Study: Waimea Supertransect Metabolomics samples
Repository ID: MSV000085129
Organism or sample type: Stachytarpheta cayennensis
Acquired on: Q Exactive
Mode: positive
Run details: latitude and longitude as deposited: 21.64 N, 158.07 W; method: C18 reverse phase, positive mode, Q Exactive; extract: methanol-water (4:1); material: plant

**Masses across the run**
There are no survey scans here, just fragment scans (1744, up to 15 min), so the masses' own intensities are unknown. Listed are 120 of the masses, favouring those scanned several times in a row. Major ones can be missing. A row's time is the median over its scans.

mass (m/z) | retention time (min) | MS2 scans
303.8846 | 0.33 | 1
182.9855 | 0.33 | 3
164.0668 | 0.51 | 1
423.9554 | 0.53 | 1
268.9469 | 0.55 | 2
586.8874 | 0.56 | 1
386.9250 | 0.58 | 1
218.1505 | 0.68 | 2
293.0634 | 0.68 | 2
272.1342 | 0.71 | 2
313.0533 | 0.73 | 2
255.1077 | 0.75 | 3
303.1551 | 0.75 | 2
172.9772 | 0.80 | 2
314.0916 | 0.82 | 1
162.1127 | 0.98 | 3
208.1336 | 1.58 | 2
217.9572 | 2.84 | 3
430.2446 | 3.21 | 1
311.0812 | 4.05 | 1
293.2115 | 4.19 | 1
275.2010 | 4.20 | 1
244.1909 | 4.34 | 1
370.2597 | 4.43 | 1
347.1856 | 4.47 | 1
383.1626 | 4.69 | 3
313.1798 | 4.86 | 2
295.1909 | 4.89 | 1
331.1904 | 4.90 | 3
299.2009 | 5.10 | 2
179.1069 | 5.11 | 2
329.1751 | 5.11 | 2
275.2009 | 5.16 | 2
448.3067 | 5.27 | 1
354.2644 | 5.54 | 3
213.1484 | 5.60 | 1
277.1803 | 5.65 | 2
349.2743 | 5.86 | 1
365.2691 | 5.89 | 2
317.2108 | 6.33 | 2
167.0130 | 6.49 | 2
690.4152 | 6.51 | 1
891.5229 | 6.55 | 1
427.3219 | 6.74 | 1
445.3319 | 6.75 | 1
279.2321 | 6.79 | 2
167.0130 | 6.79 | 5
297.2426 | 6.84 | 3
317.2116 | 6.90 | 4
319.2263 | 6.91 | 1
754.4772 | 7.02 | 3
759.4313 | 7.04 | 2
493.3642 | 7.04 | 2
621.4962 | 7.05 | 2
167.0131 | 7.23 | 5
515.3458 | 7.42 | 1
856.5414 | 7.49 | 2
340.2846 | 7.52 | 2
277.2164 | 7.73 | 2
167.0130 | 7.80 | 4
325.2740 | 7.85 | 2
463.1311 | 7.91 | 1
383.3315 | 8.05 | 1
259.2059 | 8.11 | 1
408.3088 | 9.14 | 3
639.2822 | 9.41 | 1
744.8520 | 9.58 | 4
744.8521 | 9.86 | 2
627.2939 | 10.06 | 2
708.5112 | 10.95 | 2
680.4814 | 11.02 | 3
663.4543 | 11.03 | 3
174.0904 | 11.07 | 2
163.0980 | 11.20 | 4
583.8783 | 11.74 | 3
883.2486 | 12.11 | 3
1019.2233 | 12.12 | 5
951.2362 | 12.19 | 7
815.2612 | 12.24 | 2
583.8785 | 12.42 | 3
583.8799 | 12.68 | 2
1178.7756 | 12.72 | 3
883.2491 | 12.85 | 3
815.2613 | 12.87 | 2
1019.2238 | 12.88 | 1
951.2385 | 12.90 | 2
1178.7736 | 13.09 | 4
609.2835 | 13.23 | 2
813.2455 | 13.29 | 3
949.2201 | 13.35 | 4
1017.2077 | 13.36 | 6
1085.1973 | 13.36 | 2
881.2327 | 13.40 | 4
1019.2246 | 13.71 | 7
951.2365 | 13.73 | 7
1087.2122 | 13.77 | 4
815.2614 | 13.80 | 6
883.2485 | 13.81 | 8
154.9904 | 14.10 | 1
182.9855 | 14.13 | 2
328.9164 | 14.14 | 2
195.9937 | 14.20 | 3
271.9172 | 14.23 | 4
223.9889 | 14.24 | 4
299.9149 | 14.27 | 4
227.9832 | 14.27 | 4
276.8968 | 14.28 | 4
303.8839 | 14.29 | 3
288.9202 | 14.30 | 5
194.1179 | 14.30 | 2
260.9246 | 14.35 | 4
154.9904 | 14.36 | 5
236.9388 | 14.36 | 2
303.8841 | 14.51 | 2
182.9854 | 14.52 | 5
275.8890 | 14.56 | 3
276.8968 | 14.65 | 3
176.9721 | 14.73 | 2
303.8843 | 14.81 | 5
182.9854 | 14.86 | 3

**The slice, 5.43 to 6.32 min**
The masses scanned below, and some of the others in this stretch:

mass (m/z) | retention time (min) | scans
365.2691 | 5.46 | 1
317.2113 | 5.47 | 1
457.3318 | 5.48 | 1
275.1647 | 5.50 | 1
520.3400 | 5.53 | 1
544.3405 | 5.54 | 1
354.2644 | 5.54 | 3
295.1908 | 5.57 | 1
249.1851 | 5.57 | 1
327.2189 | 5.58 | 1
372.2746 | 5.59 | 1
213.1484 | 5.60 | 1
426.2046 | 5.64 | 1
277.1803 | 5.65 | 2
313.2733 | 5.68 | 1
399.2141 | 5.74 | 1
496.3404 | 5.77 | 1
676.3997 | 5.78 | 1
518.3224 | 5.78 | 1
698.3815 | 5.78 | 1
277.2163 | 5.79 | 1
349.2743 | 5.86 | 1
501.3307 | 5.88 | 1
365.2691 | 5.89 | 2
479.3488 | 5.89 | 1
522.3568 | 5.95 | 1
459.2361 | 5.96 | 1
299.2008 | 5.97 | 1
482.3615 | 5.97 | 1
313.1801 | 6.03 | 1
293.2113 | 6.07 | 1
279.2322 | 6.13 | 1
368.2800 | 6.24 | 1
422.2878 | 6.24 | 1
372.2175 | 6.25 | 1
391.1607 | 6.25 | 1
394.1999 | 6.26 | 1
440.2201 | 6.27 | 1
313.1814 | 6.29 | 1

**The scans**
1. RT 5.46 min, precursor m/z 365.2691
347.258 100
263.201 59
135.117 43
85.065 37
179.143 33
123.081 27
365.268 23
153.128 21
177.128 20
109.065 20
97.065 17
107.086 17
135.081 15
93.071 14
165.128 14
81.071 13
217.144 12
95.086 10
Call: Composition C22H37O4+; not identified further.

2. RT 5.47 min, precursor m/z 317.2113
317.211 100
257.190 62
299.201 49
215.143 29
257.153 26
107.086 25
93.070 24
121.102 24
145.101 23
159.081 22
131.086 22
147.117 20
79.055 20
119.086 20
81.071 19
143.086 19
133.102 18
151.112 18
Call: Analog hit: FA 20:4;O | [M+H-H2O]+ | delta +13.9793 | +O -H2. (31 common, 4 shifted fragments) Ion formula C20H29O3+. The scaffold is a hypothesis.

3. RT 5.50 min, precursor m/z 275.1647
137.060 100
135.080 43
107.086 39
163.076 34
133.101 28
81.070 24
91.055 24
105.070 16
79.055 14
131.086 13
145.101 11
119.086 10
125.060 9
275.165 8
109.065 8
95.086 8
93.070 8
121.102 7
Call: Composition C17H23O3+; not identified further.

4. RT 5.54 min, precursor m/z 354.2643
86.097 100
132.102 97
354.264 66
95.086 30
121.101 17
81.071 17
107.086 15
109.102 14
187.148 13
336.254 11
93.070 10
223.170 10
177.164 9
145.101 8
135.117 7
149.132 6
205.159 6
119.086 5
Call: Level 3: related to FA 13:1 amide of leucine, with +CO (+27.9949 Da). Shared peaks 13, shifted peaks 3. Ion C20H36NO4+, neutral C20H35NO4. Treat the relationship as a lead only.

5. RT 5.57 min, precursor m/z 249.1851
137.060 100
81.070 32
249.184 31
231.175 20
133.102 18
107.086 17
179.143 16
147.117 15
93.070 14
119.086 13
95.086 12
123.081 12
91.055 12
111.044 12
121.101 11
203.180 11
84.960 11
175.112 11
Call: Composition C16H25O2+; not identified further.

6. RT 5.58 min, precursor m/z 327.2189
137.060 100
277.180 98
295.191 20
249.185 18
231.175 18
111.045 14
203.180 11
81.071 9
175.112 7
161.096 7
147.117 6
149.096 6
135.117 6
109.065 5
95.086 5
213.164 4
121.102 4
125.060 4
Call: Assigned ions: 277.180 C17H25O3+, 137.060 C8H9O2+. C18H31O5+; most likely C18H30O5 as [M+H]+. No structure assigned.
Candidates for C18H30O5 [M+H]+, with the chance of each: 11-(2-methoxy-3,4-dimethyl-5-oxofuran-2-yl)undecanoic acid, COC1(CCCCCCCCCCC(=O)O)OC(=O)C(C)=C1C, p=0.41 | COC(=O)CCCCCCCCCCC1(O)OC(=O)C(C)=C1C, p=0.11 | not listed, p=0.48

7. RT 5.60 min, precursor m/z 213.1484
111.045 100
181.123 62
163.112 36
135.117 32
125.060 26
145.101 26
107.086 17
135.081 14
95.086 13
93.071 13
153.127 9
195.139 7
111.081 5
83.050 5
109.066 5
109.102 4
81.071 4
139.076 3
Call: Fragments: 181.123 C11H17O2+, 111.045 C6H7O2+. C12H21O3+; most likely C12H20O3 as [M+H]+. No structure assigned.

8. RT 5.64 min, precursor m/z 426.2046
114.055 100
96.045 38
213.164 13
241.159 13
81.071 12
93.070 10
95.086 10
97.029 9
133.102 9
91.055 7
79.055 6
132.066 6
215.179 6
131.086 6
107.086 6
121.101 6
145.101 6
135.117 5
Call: By mass alone: 114.055 C5H8NO2+, 96.045 C5H6NO+, 95.086 C7H11+, 93.070 C7H9+, 81.071 C6H9+. Formula candidates: C21H33NO6P+ 0.38.

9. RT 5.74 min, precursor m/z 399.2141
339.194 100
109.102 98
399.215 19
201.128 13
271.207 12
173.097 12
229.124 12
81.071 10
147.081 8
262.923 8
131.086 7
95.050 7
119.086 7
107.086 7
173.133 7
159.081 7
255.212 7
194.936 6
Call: Assigned product ions: 339.194 C20H28NaO3+, 271.207 C19H27O+, 229.124 C15H17O2+, 201.128 C14H17O+, 173.097 C12H13O+, 109.102 C8H13+. C22H32NaO5+; most likely C22H32O5 as [M+Na]+. No structure assigned.

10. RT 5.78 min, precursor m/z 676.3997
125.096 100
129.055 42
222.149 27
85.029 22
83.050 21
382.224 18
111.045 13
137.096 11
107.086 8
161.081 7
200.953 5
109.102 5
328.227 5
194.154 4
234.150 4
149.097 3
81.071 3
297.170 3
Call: By mass alone: 125.096 C8H13O+, 111.045 C6H7O2+, 107.086 C8H11+, 85.029 C4H5O2+, 83.050 C5H7O+. Formula candidates: C44H54NO5+ 0.37.

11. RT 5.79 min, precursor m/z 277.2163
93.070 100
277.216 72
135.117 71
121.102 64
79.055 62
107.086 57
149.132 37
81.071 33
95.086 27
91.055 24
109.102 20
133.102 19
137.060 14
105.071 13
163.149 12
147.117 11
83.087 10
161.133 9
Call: Composition C18H29O2+; not identified further.

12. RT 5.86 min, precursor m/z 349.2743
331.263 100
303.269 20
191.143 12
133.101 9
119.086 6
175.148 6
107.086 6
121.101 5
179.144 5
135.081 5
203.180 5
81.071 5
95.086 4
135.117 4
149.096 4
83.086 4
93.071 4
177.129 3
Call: Fragment formulas: 331.263 C22H35O2+, 175.148 C13H19+, 133.101 C10H13+, 119.086 C9H11+. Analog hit: FA 18:3 | [M+H-H2O]+ | delta +88.0524 | +C4H8O2. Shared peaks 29, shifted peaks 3. That gives C22H37O3+. The link is tentative.

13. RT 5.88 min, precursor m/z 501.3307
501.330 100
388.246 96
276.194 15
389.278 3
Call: Composition C27H46N2NaO5+; not identified further.

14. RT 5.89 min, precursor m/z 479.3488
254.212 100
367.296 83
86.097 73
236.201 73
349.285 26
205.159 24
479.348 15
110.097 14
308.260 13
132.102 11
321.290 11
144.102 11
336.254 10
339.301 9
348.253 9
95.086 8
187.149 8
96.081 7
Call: Assigned ions: 367.296 C21H39N2O3+, 254.212 C15H28NO2+. C27H47N2O5+; most likely C27H46N2O5 as [M+H]+. No structure assigned.

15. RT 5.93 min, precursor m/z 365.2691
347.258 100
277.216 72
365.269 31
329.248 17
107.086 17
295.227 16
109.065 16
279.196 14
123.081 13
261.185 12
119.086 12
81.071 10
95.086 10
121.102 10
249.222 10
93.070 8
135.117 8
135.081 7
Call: Fragment formulas: 347.258 C22H35O3+, 329.248 C22H33O2+, 295.227 C18H31O3+, 277.216 C18H29O2+, 109.065 C7H9O+, 107.086 C8H11+. Composition C22H37O4+; not identified further.

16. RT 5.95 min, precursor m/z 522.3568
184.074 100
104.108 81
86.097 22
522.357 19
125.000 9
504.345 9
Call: lysophosphatidylcholine; LPC 18:1; C26H52NO7P; [M+H]+. Double-bond position and branching are not determined.

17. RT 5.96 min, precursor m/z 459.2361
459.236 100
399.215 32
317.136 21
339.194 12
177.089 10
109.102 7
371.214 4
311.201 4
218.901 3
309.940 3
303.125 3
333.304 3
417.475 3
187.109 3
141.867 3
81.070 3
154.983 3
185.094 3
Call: C24H36NaO7+; most likely C24H36O7 as [M+Na]+. No structure assigned.

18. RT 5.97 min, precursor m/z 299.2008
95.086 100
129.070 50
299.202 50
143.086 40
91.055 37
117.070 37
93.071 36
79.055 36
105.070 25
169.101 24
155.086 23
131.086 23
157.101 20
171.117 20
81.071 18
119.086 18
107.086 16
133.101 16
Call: Fragments: 143.086 C11H11+, 129.070 C10H9+, 117.070 C9H9+, 95.086 C7H11+, 93.071 C7H9+, 91.055 C7H7+. Composition C20H27O2+; not identified further.

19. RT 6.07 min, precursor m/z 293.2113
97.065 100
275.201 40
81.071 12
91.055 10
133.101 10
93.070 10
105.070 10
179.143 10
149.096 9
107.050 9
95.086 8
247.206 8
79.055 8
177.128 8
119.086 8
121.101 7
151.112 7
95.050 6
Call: Composition C18H29O3+; not identified further.

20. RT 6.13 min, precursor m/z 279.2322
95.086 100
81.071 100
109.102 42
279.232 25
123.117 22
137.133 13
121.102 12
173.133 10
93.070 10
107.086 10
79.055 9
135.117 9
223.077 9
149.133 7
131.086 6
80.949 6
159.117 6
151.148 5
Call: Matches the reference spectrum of FA 18:3: C18H30O2, ion [M+H]+. Double-bond position and branching are not determined. Class: fatty acid.

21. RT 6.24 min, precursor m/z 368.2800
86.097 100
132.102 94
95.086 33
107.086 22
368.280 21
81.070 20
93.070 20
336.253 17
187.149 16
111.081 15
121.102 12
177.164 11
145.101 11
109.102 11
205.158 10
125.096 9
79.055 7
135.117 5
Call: Fragment formulas: 132.102 C6H14NO2+, 107.086 C8H11+, 95.086 C7H11+, 93.070 C7H9+, 86.097 C5H12N+, 81.070 C6H9+. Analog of FA 13:1 amide of leucine; mass difference +42.0106, +C2H2O. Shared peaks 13, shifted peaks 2. Formula C21H37NO4, [M+H]+. The formula is firmer than the structure.

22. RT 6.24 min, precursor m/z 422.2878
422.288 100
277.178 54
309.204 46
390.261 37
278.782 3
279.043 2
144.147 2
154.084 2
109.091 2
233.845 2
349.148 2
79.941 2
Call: Composition C22H41NNaO5+; not identified further. Another ion of the same compound would help confirm this.

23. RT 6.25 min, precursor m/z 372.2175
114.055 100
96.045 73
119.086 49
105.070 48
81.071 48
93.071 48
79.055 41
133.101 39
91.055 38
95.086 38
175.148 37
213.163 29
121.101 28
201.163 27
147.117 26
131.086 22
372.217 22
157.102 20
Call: Assigned product ions: 119.086 C9H11+, 114.055 C5H8NO2+, 96.045 C5H6NO+. Composition C22H30NO4+; not identified further.

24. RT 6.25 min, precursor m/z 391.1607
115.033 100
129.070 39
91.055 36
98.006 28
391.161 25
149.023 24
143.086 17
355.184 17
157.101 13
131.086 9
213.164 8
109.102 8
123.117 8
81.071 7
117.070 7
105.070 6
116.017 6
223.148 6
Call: Precursor loses HCl to 355.184. Fragments: 129.070 C10H9+, 115.033 C4H7N2S+. C21H28ClN2OS+; most likely C21H27ClN2OS as [M+H]+. No structure assigned.

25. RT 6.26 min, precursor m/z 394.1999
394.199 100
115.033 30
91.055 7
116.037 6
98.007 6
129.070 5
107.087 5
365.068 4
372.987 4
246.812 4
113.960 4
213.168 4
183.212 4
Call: Composition C22H29NNaO4+; not identified further. Another ion of the same compound would help confirm this.

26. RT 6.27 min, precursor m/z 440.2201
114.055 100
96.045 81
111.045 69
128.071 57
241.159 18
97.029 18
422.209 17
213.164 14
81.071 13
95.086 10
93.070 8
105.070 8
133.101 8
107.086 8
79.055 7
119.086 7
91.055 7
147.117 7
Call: By mass alone: 114.055 C5H8NO2+, 111.045 C6H7O2+, 97.029 C5H5O2+, 96.045 C5H6NO+, 81.071 C6H9+. Formula candidates: C24H30N3O5+ 0.17.

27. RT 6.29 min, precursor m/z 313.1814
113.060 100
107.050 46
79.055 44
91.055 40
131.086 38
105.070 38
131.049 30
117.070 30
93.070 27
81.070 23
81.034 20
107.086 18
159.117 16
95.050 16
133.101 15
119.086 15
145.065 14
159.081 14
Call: Composition C20H25O3+; not identified further.

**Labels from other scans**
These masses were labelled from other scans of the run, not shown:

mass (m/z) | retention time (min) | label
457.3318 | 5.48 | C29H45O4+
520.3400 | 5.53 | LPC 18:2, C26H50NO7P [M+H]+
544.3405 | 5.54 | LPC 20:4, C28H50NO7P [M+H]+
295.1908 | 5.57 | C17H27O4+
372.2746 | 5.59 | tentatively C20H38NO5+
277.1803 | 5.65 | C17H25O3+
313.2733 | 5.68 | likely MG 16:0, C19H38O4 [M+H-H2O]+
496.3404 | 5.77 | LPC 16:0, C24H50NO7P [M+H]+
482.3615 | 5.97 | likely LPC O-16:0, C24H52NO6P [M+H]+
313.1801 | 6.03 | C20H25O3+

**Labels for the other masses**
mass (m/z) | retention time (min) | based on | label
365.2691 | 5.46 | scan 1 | C22H37O4+
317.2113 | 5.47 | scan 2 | C20H29O3+
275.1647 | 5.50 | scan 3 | C17H23O3+
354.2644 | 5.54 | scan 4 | C20H36NO4+
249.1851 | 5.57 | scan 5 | C16H25O2+
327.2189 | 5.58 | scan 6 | probably C18H30O5 [M+H]+
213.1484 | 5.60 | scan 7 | probably C12H20O3 [M+H]+
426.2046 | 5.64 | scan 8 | unknown
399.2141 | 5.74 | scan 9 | probably C22H32O5 [M+Na]+
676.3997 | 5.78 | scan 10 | unknown
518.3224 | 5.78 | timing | probably [M+Na]+ of the molecule that gives 496.3404 (LPC 16:0)
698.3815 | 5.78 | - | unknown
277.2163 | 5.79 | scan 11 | C18H29O2+
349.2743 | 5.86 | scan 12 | C22H37O3+
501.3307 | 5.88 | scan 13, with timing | probably [M+Na]+ of the molecule that gives 479.3488 (C27H46N2O5)
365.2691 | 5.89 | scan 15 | C22H37O4+
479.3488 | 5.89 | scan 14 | probably C27H46N2O5 [M+H]+
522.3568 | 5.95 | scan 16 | LPC 18:1, C26H52NO7P [M+H]+
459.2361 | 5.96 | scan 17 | probably C24H36O7 [M+Na]+
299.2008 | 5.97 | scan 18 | C20H27O2+
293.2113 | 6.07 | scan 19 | C18H29O3+
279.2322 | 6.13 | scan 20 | putatively FA 18:3, C18H30O2 [M+H]+
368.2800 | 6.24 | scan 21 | probably C21H37NO4 [M+H]+
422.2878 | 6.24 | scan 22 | probably C22H41NNaO5+
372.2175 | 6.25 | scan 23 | C22H30NO4+
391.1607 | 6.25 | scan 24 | probably C21H27ClN2OS [M+H]+
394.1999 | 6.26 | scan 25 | probably C22H29NNaO4+
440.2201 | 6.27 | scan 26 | unknown
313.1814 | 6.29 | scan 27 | C20H25O3+

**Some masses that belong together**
- At 5.77 min, 2 masses probably come from one molecule, LPC 16:0 (C24H50NO7P): 496.3404 [M+H]+ and 518.3224 [M+Na]+.
- At 5.89 min, 2 masses probably come from one molecule, C27H46N2O5: 479.3488 [M+H]+ and 501.3307 [M+Na]+.